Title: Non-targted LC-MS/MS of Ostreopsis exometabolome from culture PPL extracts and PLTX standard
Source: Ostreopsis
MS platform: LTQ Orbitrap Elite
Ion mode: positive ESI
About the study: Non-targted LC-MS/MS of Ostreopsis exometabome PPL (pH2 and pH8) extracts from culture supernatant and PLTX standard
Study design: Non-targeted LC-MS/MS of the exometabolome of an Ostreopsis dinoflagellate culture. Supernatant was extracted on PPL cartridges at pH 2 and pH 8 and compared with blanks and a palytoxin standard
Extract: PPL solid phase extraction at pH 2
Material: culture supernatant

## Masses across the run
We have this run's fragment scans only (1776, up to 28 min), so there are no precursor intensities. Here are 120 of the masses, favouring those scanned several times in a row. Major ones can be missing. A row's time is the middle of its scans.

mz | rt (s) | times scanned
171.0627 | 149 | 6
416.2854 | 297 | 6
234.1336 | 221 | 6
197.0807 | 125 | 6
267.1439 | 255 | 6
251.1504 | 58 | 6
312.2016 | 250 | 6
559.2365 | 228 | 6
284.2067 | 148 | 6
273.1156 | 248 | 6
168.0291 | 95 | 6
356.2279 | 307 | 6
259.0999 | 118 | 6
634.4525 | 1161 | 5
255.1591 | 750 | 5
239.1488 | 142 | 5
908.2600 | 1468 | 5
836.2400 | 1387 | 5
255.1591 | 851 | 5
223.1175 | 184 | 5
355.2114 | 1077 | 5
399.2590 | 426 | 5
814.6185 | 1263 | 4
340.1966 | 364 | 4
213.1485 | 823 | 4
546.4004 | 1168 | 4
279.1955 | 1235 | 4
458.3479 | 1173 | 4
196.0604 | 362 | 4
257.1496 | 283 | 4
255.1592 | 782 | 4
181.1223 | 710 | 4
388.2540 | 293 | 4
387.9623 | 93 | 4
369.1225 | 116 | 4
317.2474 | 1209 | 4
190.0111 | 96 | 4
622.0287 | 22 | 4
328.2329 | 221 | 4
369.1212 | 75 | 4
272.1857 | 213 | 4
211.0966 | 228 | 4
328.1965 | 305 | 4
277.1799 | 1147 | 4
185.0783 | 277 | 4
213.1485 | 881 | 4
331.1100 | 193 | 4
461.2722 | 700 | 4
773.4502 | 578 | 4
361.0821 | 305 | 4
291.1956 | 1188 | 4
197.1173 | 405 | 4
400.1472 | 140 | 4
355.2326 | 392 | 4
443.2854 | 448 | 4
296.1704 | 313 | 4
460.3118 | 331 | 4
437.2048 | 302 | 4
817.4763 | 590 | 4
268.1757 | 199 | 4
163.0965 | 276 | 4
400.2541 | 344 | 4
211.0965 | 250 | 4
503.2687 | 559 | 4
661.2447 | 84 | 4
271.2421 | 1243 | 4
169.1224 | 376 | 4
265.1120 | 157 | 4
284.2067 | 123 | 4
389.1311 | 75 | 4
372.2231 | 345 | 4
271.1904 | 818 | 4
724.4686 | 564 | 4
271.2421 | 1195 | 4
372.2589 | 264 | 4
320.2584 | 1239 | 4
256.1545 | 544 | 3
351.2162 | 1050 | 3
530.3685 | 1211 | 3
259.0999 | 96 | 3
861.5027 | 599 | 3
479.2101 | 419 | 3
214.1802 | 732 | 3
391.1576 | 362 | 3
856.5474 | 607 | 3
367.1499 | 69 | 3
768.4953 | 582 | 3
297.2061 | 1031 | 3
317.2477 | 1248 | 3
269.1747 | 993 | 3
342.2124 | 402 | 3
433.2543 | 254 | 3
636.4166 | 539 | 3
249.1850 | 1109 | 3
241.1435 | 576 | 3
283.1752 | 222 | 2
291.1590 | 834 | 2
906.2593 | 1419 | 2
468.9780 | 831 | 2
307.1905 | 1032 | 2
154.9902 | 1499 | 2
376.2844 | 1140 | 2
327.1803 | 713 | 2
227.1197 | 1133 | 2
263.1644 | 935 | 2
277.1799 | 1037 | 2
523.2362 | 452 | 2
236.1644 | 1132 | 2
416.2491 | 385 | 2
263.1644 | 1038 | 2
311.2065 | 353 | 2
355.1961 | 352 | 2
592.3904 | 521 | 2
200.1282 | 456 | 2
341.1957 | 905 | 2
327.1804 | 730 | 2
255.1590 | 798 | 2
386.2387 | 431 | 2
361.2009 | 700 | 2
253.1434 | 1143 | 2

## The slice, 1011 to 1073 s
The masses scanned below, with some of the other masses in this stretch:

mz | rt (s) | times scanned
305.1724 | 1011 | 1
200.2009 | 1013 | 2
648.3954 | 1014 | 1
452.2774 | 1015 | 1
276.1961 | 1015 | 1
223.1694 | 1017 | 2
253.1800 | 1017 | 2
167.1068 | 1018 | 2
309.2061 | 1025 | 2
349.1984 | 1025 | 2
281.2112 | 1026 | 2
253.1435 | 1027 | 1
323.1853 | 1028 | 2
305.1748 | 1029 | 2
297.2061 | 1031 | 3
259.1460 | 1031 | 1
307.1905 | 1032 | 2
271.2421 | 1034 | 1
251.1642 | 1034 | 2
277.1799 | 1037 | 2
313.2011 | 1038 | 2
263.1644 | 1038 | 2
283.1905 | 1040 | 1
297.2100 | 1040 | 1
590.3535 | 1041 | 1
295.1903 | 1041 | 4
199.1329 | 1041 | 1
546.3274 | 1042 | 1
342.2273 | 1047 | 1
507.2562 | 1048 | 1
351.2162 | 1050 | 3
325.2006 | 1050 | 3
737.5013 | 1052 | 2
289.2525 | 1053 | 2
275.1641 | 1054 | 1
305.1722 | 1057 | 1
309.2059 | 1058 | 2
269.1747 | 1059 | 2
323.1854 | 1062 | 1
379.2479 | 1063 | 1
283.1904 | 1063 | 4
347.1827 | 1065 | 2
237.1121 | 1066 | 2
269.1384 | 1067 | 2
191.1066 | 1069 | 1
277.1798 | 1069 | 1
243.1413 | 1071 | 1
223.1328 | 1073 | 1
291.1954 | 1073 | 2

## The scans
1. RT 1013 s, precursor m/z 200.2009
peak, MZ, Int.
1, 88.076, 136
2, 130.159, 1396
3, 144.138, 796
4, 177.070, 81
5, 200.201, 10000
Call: Likely formula C12H25NO ([M+H]+, ion C12H26NO+). Confidence 0.99.
Assigned peaks: 88.076 C4H10NO+; 130.159 C8H20N+ (C4H6O lost); 144.138 C8H18NO+ (C4H8 lost); 200.201 precursor
Structure candidates for C12H25NO [M+H]+, most likely first: 0.28 N,N-dibutylbutanamide, CCCCN(CCCC)C(=O)CCC; 0.14 N,N-dibutyl-2-methylpropanamide, CCCCN(CCCC)C(=O)C(C)C; 0.58 none of these

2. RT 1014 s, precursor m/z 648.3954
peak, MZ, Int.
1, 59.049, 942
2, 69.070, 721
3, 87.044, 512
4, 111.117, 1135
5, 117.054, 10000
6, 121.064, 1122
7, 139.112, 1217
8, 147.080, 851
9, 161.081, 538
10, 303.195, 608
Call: Likely formula C32H54O12 ([M+NH4]+, ion C32H58NO12+). Confidence 0.96.
Assigned peaks: 59.049 C3H7O+; 69.070 C5H9+; 87.044 C4H7O2+; 111.117 C8H15+; 117.054 C5H9O3+; 121.064 C8H9O+; 139.112 C9H15O+; 147.080 C10H11O+; 161.081 C7H13O4+; 303.195 C19H27O3+

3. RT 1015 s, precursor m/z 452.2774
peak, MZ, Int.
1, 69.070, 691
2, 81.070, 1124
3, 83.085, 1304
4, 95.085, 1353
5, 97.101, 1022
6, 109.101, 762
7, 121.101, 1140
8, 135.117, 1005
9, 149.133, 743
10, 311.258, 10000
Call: LPE 16:1, C21H42NO7P, [M+H]+; lysophosphatidylethanolamine by its class-specific fragments.
Assigned peaks: 69.070 C5H9+; 81.070 C6H9+; 83.085 C6H11+; 95.085 C7H11+; 97.101 C7H13+; 109.101 C8H13+; 121.101 C9H13+; 135.117 C10H15+; 149.133 C11H17+; 311.258 C19H35O3+

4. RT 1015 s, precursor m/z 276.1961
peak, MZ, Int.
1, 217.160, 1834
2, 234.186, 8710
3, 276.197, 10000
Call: Composition C17H26NO2+; not identified further. A better scan would help confirm this. Confidence 0.91.
Assigned peaks: 234.186 C15H24NO+ (C2H2O lost); 276.197 precursor
Structure candidates for C17H25NO2 [M+H]+, most likely first: 0.08 CC(C)(C)c1cc(C2CC(=O)N2)cc(C(C)(C)C)c1O (in silico); 0.03 3-(3,5-ditert-butyl-2-hydroxyphenyl)prop-2-enamide, CC(C)(C)c1cc(C=CC(N)=O)c(O)c(C(C)(C)C)c1; 0.89 none of these

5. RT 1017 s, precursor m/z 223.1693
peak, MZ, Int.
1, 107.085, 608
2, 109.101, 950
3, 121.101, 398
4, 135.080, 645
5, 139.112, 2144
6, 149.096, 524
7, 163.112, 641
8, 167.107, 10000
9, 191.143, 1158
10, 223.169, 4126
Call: Composition C14H23O2+; not identified further. Confidence 0.99.
Assigned peaks: 107.085 C8H11+; 109.101 C8H13+; 135.080 C9H11O+ (C5H12O lost); 139.112 C9H15O+ (C5H8O lost); 149.096 C10H13O+ (C4H10O lost); 163.112 C11H15O+ (C3H8O lost); 167.107 C10H15O2+ (C4H8 lost); 191.143 C13H19O+ (CH4O lost); 223.169 precursor

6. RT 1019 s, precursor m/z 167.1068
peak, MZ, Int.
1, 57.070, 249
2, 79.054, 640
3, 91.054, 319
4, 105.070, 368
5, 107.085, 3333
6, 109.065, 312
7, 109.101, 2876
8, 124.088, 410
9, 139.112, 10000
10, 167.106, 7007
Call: Composition C10H15O2+; not identified further. Confidence 1.00.
Assigned peaks: 79.054 C6H7+ (C4H8O2 lost); 107.085 C8H11+ (C2H4O2 lost); 109.101 C8H13+ (C2H2O2 lost); 139.112 C9H15O+ (CO lost); 167.106 precursor

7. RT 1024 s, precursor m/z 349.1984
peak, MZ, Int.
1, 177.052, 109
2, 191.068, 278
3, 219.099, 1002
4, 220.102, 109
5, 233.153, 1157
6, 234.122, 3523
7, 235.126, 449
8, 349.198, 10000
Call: Composition C18H30NaO5+; not identified further. Another ion of the same compound would help confirm this. Confidence 0.91.
Assigned peaks: 191.068 C9H12NaO3+; 219.099 C11H16NaO3+; 233.153 C15H21O2+; 349.198 precursor

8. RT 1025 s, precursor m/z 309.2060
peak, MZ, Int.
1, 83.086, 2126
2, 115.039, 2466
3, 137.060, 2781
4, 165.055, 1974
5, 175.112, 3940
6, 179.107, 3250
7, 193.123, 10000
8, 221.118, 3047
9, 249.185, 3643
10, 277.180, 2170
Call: Composition C18H29O4+; not identified further. Confidence 1.00.
Assigned peaks: 83.086 C6H11+; 115.039 C5H7O3+; 137.060 C8H9O2+; 165.055 C9H9O3+; 175.112 C12H15O+; 179.107 C11H15O2+; 193.123 C12H17O2+; 221.118 C13H17O3+ (C5H12O lost); 249.185 C16H25O2+ (C2H4O2 lost); 277.180 C17H25O3+ (CH4O lost)

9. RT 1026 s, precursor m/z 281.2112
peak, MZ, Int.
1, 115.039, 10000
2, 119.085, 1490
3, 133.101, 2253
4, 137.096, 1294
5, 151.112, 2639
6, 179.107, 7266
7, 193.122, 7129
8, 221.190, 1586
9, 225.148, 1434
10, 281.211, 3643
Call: Composition C17H29O3+; not identified further. Confidence 0.96.
Assigned peaks: 115.039 C5H7O3+; 119.085 C9H11+; 133.101 C10H13+; 137.096 C9H13O+; 151.112 C10H15O+; 179.107 C11H15O2+; 193.122 C12H17O2+ (C5H12O lost); 221.190 C15H25O+ (C2H4O2 lost); 225.148 C13H21O3+ (C4H8 lost); 281.211 precursor

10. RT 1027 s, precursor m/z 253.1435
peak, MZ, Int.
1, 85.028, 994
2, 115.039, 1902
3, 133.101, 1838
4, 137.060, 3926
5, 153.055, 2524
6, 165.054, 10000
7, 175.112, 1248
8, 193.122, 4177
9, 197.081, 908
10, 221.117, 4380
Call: Likely formula C14H20O4 ([M+H]+, ion C14H21O4+). Confidence 0.85.
Assigned peaks: 85.028 C4H5O2+; 115.039 C5H7O3+; 133.101 C10H13+; 137.060 C8H9O2+; 153.055 C8H9O3+; 165.054 C9H9O3+ (C5H12O lost); 175.112 C12H15O+ (C2H6O3 lost); 193.122 C12H17O2+ (C2H4O2 lost); 197.081 C10H13O4+ (C4H8 lost); 221.117 C13H17O3+ (CH4O lost)

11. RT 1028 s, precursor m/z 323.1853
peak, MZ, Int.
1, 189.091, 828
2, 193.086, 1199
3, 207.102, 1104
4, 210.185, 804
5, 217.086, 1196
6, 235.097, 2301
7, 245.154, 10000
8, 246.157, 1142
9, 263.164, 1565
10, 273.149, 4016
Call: Likely formula C18H26O5 ([M+H]+, ion C18H27O5+). Confidence 0.92.
Assigned peaks: 189.091 C12H13O2+; 193.086 C11H13O3+; 207.102 C12H15O3+; 235.097 C13H15O4+ (C5H12O lost); 245.154 C16H21O2+ (C2H6O3 lost); 263.164 C16H23O3+ (C2H4O2 lost); 273.149 C17H21O3+

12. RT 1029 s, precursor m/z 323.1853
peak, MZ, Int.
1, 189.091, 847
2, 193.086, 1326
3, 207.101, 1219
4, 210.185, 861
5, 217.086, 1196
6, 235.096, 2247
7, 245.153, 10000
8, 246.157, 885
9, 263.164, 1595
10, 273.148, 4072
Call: Likely formula C18H26O5 ([M+H]+, ion C18H27O5+). Confidence 0.92.
Assigned peaks: 189.091 C12H13O2+; 193.086 C11H13O3+; 207.101 C12H15O3+; 235.096 C13H15O4+ (C5H12O lost); 245.153 C16H21O2+ (C2H6O3 lost); 263.164 C16H23O3+ (C2H4O2 lost); 273.148 C17H21O3+

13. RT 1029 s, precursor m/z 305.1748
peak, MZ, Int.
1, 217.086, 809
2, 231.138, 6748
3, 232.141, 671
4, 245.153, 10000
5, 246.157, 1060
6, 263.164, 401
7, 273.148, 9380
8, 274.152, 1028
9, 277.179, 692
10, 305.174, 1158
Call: Comes out with scan 11, and the two masses fit one molecule, C18H26O5, as [M+H]+ there and [M+H-H2O]+ here. The ion is then C18H25O4+.
Assigned peaks: 217.086 C13H13O3+ (C5H12O lost); 231.138 C15H19O2+ (C3H6O2 lost); 245.153 C16H21O2+ (C2H4O2 lost); 263.164 C16H23O3+ (C2H2O lost); 273.148 C17H21O3+ (CH4O lost); 277.179 C17H25O3+ (CO lost); 305.174 precursor

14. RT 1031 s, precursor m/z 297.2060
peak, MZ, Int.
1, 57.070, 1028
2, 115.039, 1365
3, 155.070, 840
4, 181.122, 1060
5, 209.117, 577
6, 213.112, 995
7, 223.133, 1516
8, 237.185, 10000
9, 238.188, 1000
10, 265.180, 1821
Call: Likely formula C17H28O4 ([M+H]+, ion C17H29O4+). Confidence 0.82.
Assigned peaks: 57.070 C4H9+; 115.039 C5H7O3+; 155.070 C8H11O3+; 181.122 C11H17O2+; 209.117 C12H17O3+ (C5H12O lost); 213.112 C11H17O4+ (C6H12 lost); 223.133 C13H19O3+ (C4H10O lost); 237.185 C15H25O2+ (C2H4O2 lost); 265.180 C16H25O3+ (CH4O lost)

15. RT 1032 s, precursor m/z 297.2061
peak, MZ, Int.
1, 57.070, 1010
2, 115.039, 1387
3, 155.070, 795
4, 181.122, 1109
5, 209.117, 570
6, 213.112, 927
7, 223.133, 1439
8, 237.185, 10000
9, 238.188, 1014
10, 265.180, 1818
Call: Composition C17H29O4+; not identified further. Confidence 0.95.
Assigned peaks: 57.070 C4H9+; 115.039 C5H7O3+; 155.070 C8H11O3+; 181.122 C11H17O2+; 209.117 C12H17O3+ (C5H12O lost); 213.112 C11H17O4+ (C6H12 lost); 223.133 C13H19O3+ (C4H10O lost); 237.185 C15H25O2+ (C2H4O2 lost); 265.180 C16H25O3+ (CH4O lost)

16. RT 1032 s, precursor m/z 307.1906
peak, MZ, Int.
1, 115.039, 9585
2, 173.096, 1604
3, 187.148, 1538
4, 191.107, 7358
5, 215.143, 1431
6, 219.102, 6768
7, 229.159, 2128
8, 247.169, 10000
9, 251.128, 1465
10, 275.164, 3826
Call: Composition C18H27O4+; not identified further. Confidence 0.99.
Assigned peaks: 115.039 C5H7O3+; 173.096 C12H13O+; 187.148 C14H19+; 191.107 C12H15O2+; 215.143 C15H19O+ (C3H8O3 lost); 219.102 C13H15O3+ (C5H12O lost); 229.159 C16H21O+ (C2H6O3 lost); 247.169 C16H23O2+ (C2H4O2 lost); 251.128 C14H19O4+ (C4H8 lost); 275.164 C17H23O3+ (CH4O lost)

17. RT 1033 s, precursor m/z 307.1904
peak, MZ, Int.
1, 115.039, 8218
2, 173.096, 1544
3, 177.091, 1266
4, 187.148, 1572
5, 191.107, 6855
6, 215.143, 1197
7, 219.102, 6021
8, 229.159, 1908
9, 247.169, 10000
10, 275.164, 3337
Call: Composition C18H27O4+; not identified further. Confidence 1.00.
Assigned peaks: 115.039 C5H7O3+; 173.096 C12H13O+; 177.091 C11H13O2+; 187.148 C14H19+; 191.107 C12H15O2+; 215.143 C15H19O+ (C3H8O3 lost); 219.102 C13H15O3+ (C5H12O lost); 229.159 C16H21O+ (C2H6O3 lost); 247.169 C16H23O2+ (C2H4O2 lost); 275.164 C17H23O3+ (CH4O lost)

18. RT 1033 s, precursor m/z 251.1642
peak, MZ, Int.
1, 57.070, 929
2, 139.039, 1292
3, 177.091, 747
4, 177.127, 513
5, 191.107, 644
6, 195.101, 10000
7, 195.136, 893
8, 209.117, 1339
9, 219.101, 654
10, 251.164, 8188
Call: Composition C15H23O3+; not identified further. Confidence 1.00.
Assigned peaks: 57.070 C4H9+; 139.039 C7H7O3+; 177.091 C11H13O2+ (C4H10O lost); 177.127 C12H17O+ (C3H6O2 lost); 191.107 C12H15O2+ (C3H8O lost); 195.101 C11H15O3+ (C4H8 lost); 209.117 C12H17O3+ (C3H6 lost); 251.164 precursor

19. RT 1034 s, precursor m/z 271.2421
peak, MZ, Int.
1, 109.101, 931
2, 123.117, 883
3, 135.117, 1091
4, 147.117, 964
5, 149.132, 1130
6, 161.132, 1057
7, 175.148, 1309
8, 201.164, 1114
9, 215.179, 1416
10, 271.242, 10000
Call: Composition C20H31+; not identified further. Confidence 1.00.
Assigned peaks: 109.101 C8H13+; 123.117 C9H15+; 135.117 C10H15+; 147.117 C11H15+; 149.132 C11H17+; 161.132 C12H17+; 175.148 C13H19+ (C7H12 lost); 201.164 C15H21+ (C5H10 lost); 215.179 C16H23+ (C4H8 lost); 271.242 precursor

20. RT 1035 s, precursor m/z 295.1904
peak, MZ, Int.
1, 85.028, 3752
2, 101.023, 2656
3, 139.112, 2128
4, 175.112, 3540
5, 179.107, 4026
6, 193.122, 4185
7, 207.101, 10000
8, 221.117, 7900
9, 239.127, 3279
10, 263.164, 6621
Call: Composition C17H27O4+; not identified further. Confidence 1.00.
Assigned peaks: 85.028 C4H5O2+; 101.023 C4H5O3+; 139.112 C9H15O+; 175.112 C12H15O+; 179.107 C11H15O2+; 193.122 C12H17O2+; 207.101 C12H15O3+ (C5H12O lost); 221.117 C13H17O3+ (C4H10O lost); 239.127 C13H19O4+ (C4H8 lost); 263.164 C16H23O3+ (CH4O lost)

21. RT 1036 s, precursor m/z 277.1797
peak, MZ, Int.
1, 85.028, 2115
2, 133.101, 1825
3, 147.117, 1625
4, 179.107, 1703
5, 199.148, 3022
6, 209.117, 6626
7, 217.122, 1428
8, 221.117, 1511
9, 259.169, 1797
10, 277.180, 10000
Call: Composition C17H25O3+; not identified further. Confidence 1.00.
Assigned peaks: 85.028 C4H5O2+; 133.101 C10H13+; 147.117 C11H15+; 179.107 C11H15O2+ (C6H10O lost); 199.148 C15H19+ (C2H6O3 lost); 209.117 C12H17O3+ (C5H8 lost); 217.122 C14H17O2+ (C3H8O lost); 221.117 C13H17O3+ (C4H8 lost); 259.169 C17H23O2+ (H2O lost); 277.180 precursor

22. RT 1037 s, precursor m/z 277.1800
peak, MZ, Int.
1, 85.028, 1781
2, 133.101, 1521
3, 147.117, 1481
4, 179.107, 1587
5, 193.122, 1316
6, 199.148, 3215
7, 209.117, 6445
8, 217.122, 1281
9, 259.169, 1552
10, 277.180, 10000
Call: Composition C17H25O3+; not identified further. Confidence 1.00.
Assigned peaks: 85.028 C4H5O2+; 133.101 C10H13+; 147.117 C11H15+; 179.107 C11H15O2+ (C6H10O lost); 193.122 C12H17O2+ (C5H8O lost); 199.148 C15H19+ (C2H6O3 lost); 209.117 C12H17O3+ (C5H8 lost); 217.122 C14H17O2+ (C3H8O lost); 259.169 C17H23O2+ (H2O lost); 277.180 precursor

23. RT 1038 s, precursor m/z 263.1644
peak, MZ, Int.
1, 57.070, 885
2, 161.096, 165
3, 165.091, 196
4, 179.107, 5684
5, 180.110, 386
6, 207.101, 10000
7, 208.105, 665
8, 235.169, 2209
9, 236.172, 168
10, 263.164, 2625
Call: Composition C16H23O3+; not identified further. Confidence 0.99.
Assigned peaks: 57.070 C4H9+; 179.107 C11H15O2+ (C5H8O lost); 207.101 C12H15O3+ (C4H8 lost); 235.169 C15H23O2+ (CO lost); 263.164 precursor

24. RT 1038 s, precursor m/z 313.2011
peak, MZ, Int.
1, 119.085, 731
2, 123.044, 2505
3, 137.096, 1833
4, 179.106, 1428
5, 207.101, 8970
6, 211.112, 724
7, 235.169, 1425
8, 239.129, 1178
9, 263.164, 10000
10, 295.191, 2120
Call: Best ion formula, uncertain: C17H29O5+. Confidence 0.79.
Assigned peaks: 119.085 C9H11+; 123.044 C7H7O2+; 137.096 C9H13O+; 179.106 C11H15O2+; 211.112 C15H15O+; 235.169 C15H23O2+ (C2H6O3 lost); 263.164 C16H23O3+; 295.191 C17H27O4+ (H2O lost)

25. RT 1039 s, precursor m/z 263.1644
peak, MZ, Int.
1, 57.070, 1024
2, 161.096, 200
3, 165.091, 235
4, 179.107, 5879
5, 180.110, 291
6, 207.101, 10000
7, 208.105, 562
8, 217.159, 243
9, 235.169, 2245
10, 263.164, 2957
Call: Composition C16H23O3+; not identified further. Confidence 0.99.
Assigned peaks: 57.070 C4H9+; 179.107 C11H15O2+ (C5H8O lost); 207.101 C12H15O3+ (C4H8 lost); 235.169 C15H23O2+ (CO lost); 263.164 precursor

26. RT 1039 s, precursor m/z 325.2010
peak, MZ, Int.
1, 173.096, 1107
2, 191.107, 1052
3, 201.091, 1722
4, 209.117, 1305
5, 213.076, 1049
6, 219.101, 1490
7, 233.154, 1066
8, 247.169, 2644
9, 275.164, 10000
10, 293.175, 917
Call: Likely formula C18H28O5 ([M+H]+, ion C18H29O5+). Confidence 0.97.
Assigned peaks: 173.096 C12H13O+; 191.107 C12H15O2+; 209.117 C12H17O3+; 213.076 C10H13O5+; 233.154 C15H21O2+ (C3H8O3 lost); 247.169 C16H23O2+ (C2H6O3 lost); 275.164 C17H23O3+; 293.175 C17H25O4+ (CH4O lost)

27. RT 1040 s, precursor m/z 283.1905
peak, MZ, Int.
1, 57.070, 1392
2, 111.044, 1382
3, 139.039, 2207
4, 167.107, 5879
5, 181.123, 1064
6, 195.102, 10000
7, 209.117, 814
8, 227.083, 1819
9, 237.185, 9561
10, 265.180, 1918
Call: Likely formula C16H26O4 ([M+H]+, ion C16H27O4+). Confidence 0.92.
Assigned peaks: 57.070 C4H9+; 111.044 C6H7O2+; 139.039 C7H7O3+; 167.107 C10H15O2+; 181.123 C11H17O2+; 195.102 C11H15O3+ (C5H12O lost); 209.117 C12H17O3+ (C4H10O lost); 237.185 C15H25O2+ (CH2O2 lost); 265.180 C16H25O3+ (H2O lost)

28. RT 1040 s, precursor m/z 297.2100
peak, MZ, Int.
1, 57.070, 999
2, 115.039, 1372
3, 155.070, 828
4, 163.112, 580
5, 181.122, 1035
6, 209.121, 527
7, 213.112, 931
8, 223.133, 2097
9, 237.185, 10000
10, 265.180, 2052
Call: Fragments with one fitting formula: 57.070 C4H9+. Formula: undetermined. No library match.

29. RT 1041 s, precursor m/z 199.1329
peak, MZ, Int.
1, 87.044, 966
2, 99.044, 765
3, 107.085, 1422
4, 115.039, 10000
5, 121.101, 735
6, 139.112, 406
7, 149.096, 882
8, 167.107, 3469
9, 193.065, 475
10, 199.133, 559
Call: Composition C11H19O3+; not identified further. Possibly formed in the source. Confidence 0.99.
Assigned peaks: 87.044 C4H7O2+; 99.044 C5H7O2+; 107.085 C8H11+ (C3H8O3 lost); 115.039 C5H7O3+ (C6H12 lost); 121.101 C9H13+ (C2H6O3 lost); 139.112 C9H15O+ (C2H4O2 lost); 149.096 C10H13O+; 167.107 C10H15O2+ (CH4O lost); 199.133 precursor

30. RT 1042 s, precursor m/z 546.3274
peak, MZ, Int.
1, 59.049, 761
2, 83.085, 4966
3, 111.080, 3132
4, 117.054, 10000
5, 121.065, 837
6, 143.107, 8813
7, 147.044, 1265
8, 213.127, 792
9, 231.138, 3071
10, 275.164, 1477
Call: Likely formula C27H44O10 ([M+NH4]+, ion C27H48NO10+). Confidence 0.96.
Assigned peaks: 59.049 C3H7O+; 83.085 C6H11+; 111.080 C7H11O+; 117.054 C5H9O3+; 121.065 C8H9O+; 143.107 C8H15O2+; 147.044 C9H7O2+; 213.127 C15H17O+; 231.138 C15H19O2+; 275.164 C17H23O3+

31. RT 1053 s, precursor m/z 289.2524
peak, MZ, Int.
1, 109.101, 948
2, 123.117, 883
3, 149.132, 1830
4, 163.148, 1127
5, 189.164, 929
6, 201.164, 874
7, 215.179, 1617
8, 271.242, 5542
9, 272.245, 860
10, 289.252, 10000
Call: Composition C20H33O+; not identified further. Confidence 1.00.
Assigned peaks: 109.101 C8H13+; 123.117 C9H15+; 149.132 C11H17+; 163.148 C12H19+; 189.164 C14H21+; 201.164 C15H21+ (C5H12O lost); 215.179 C16H23+ (C4H10O lost); 271.242 C20H31+ (H2O lost); 289.252 precursor

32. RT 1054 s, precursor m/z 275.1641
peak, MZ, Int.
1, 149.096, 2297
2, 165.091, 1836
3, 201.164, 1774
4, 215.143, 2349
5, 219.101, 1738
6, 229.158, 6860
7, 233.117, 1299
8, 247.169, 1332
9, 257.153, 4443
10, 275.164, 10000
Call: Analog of Terrecyclic Acid (C=C1C(=O)CC2C3CCC(C(=O)O)C12CC3(C)C); mass difference +26.0157, +C2H2. Formula C17H22O3, [M+H]+. Treat the relationship as a lead only.
Assigned peaks: 149.096 C10H13O+; 165.091 C10H13O2+; 201.164 C15H21+ (C2H2O3 lost); 215.143 C15H19O+ (C2H4O2 lost); 219.101 C13H15O3+ (C4H8 lost); 229.158 C16H21O+ (CH2O2 lost); 247.169 C16H23O2+ (CO lost); 257.153 C17H21O2+ (H2O lost); 275.164 precursor

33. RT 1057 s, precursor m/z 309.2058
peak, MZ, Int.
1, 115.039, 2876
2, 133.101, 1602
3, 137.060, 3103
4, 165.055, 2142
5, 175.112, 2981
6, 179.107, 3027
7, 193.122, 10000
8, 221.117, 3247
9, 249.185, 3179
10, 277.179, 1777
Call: Composition C18H29O4+; not identified further. Confidence 1.00.
Assigned peaks: 115.039 C5H7O3+; 133.101 C10H13+; 137.060 C8H9O2+; 165.055 C9H9O3+; 175.112 C12H15O+; 179.107 C11H15O2+; 193.122 C12H17O2+; 221.117 C13H17O3+ (C5H12O lost); 249.185 C16H25O2+ (C2H4O2 lost); 277.179 C17H25O3+ (CH4O lost)

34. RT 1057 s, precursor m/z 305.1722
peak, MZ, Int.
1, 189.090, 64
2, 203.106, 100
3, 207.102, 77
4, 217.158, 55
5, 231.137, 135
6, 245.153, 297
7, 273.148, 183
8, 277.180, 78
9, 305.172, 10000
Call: Best ion formula, uncertain: C16H26NaO4+. Another ion of the same compound would help confirm this. Confidence 0.87.
Assigned peaks: 203.106 C13H15O2+; 207.102 C12H15O3+; 217.158 C15H21O+; 231.137 C15H19O2+; 245.153 C16H21O2+; 305.172 precursor

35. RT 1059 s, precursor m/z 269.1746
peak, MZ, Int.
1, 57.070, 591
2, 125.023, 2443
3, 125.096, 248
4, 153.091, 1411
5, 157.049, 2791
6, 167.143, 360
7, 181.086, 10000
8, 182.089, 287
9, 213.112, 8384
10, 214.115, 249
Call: Composition C15H25O4+; not identified further. Confidence 0.99.
Assigned peaks: 57.070 C4H9+; 125.023 C6H5O3+; 153.091 C9H13O2+; 157.049 C7H9O4+; 181.086 C10H13O3+ (C5H12O lost); 213.112 C11H17O4+ (C4H8 lost)

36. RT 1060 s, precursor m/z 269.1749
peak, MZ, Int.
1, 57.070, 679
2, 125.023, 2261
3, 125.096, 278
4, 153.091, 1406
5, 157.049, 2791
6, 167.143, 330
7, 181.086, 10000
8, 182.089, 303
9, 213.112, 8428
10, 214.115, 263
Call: Likely formula C15H24O4 ([M+H]+, ion C15H25O4+). Confidence 0.96.
Assigned peaks: 57.070 C4H9+; 125.023 C6H5O3+; 153.091 C9H13O2+; 157.049 C7H9O4+; 181.086 C10H13O3+ (C5H12O lost); 213.112 C11H17O4+ (C4H8 lost)

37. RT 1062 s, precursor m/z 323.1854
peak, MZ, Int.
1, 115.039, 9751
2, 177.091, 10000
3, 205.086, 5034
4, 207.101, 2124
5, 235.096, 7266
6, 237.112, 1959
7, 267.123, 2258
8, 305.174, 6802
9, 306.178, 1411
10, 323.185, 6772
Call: Composition C18H27O5+; not identified further. Confidence 1.00.
Assigned peaks: 115.039 C5H7O3+; 177.091 C11H13O2+; 205.086 C12H13O3+; 207.101 C12H15O3+; 235.096 C13H15O4+ (C5H12O lost); 237.112 C13H17O4+ (C5H10O lost); 267.123 C14H19O5+ (C4H8 lost); 305.174 C18H25O4+ (H2O lost); 323.185 precursor

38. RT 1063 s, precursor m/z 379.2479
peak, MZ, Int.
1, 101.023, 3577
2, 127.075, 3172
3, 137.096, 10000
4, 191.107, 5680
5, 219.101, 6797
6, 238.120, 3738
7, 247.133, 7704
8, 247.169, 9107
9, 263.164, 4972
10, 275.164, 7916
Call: Composition C22H35O5+; not identified further. Confidence 0.97.
Assigned peaks: 101.023 C4H5O3+; 127.075 C7H11O2+; 137.096 C9H13O+; 191.107 C12H15O2+; 219.101 C13H15O3+; 238.120 C13H18O4+•; 247.133 C15H19O3+; 247.169 C16H23O2+; 263.164 C16H23O3+; 275.164 C17H23O3+

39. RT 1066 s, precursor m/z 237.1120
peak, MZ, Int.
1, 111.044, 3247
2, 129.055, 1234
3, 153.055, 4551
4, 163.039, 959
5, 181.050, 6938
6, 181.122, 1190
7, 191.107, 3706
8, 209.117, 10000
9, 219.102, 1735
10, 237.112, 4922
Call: Composition C13H17O4+; not identified further. Confidence 0.99.
Assigned peaks: 111.044 C6H7O2+; 129.055 C6H9O3+; 153.055 C8H9O3+ (C5H8O lost); 163.039 C9H7O3+ (C4H10O lost); 181.050 C9H9O4+ (C4H8 lost); 181.122 C11H17O2+ (C2O2 lost); 191.107 C12H15O2+ (CH2O2 lost); 209.117 C12H17O3+ (CO lost); 219.102 C13H15O3+ (H2O lost); 237.112 precursor

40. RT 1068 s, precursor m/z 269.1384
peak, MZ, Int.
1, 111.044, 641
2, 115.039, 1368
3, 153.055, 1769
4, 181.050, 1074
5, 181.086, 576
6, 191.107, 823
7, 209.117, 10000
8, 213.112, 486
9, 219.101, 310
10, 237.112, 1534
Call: Composition C14H21O5+; not identified further. Confidence 1.00.
Assigned peaks: 111.044 C6H7O2+; 115.039 C5H7O3+; 153.055 C8H9O3+; 181.050 C9H9O4+ (C5H12O lost); 181.086 C10H13O3+ (C4H8O2 lost); 191.107 C12H15O2+ (C2H6O3 lost); 209.117 C12H17O3+ (C2H4O2 lost); 213.112 C11H17O4+ (C3H4O lost); 237.112 C13H17O4+ (CH4O lost)

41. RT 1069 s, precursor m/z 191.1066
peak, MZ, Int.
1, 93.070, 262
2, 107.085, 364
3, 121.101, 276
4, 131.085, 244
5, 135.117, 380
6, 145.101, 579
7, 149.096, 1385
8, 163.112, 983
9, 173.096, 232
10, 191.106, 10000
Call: Composition C12H15O2+; not identified further. Confidence 1.00.
Assigned peaks: 93.070 C7H9+ (C5H6O2 lost); 107.085 C8H11+ (C4H4O2 lost); 121.101 C9H13+ (C3H2O2 lost); 131.085 C10H11+ (C2H4O2 lost); 135.117 C10H15+ (C2O2 lost); 145.101 C11H13+ (CH2O2 lost); 149.096 C10H13O+ (C2H2O lost); 163.112 C11H15O+ (CO lost); 173.096 C12H13O+ (H2O lost); 191.106 precursor

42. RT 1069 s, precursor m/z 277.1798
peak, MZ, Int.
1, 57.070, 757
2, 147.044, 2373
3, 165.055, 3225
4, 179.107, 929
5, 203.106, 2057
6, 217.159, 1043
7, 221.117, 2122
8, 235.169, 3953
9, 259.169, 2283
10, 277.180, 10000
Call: Composition C17H25O3+; not identified further. Confidence 0.99.
Assigned peaks: 57.070 C4H9+; 147.044 C9H7O2+; 165.055 C9H9O3+; 179.107 C11H15O2+ (C6H10O lost); 203.106 C13H15O2+ (C4H10O lost); 217.159 C15H21O+ (C2H4O2 lost); 221.117 C13H17O3+ (C4H8 lost); 235.169 C15H23O2+ (C2H2O lost); 259.169 C17H23O2+ (H2O lost); 277.180 precursor

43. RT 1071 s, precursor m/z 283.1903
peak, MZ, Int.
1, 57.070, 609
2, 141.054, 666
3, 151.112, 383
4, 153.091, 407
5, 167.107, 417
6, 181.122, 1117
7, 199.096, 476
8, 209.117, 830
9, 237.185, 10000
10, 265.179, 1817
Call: Likely formula C16H26O4 ([M+H]+, ion C16H27O4+). Confidence 0.99.
Assigned peaks: 57.070 C4H9+; 141.054 C7H9O3+; 153.091 C9H13O2+; 167.107 C10H15O2+; 181.122 C11H17O2+; 199.096 C10H15O4+ (C6H12 lost); 209.117 C12H17O3+ (C4H10O lost); 237.185 C15H25O2+ (CH2O2 lost); 265.179 C16H25O3+ (H2O lost)

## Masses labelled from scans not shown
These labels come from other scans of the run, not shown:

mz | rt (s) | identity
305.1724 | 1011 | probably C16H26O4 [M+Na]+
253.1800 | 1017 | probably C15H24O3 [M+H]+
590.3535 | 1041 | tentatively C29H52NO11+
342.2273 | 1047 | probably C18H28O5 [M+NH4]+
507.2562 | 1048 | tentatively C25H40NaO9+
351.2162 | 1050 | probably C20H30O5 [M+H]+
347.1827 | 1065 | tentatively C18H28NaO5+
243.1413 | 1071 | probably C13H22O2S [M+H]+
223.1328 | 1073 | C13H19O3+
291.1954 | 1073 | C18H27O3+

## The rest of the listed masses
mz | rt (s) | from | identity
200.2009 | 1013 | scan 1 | probably C12H25NO [M+H]+
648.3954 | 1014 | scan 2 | probably C32H54O12 [M+NH4]+
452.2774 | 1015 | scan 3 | LPE 16:1, C21H42NO7P [M+H]+
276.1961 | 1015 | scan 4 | probably C17H26NO2+
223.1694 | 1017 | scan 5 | C14H23O2+
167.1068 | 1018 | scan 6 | C10H15O2+
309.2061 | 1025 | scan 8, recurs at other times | C18H29O4+ (perhaps background, or a peak's tail)
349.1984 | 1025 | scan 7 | probably C18H30NaO5+
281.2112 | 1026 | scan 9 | C17H29O3+
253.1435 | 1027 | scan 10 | probably C14H20O4 [M+H]+
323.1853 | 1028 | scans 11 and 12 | probably C18H26O5 [M+H]+
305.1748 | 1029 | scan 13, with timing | probably [M+H-H2O]+ of the molecule that gives 323.1853 (C18H26O5)
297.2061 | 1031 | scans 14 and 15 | probably C17H28O4 [M+H]+
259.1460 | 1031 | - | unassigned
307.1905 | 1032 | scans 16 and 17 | C18H27O4+
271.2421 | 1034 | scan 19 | C20H31+
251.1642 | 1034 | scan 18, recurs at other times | C15H23O3+ (perhaps background, or a peak's tail)
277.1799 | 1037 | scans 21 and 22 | C17H25O3+
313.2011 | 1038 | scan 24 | tentatively C17H29O5+
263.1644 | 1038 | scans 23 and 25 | C16H23O3+
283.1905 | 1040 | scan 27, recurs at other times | probably C16H26O4 [M+H]+ (perhaps background, or a peak's tail)
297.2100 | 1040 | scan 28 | unassigned
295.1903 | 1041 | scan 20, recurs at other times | C17H27O4+ (perhaps background, or a peak's tail)
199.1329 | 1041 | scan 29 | C11H19O3+
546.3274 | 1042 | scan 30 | probably C27H44O10 [M+NH4]+
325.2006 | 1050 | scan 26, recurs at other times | probably C18H28O5 [M+H]+ (perhaps background, or a peak's tail)
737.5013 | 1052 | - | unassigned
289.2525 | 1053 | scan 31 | C20H33O+
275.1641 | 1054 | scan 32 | probably C17H22O3 [M+H]+
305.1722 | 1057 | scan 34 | tentatively C16H26NaO4+
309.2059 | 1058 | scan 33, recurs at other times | C18H29O4+ (perhaps background, or a peak's tail)
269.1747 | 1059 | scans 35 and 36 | probably C15H24O4 [M+H]+
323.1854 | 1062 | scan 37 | C18H27O5+
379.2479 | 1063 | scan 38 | C22H35O5+
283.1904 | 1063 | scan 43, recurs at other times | probably C16H26O4 [M+H]+ (perhaps background, or a peak's tail)
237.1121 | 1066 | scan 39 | C13H17O4+
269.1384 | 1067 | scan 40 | C14H21O5+
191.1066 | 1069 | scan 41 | C12H15O2+
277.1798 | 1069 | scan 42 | C17H25O3+

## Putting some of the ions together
- At 1028 s, 2 masses probably come from one molecule, C18H26O5: 323.1853 [M+H]+ and 305.1748 [M+H-H2O]+.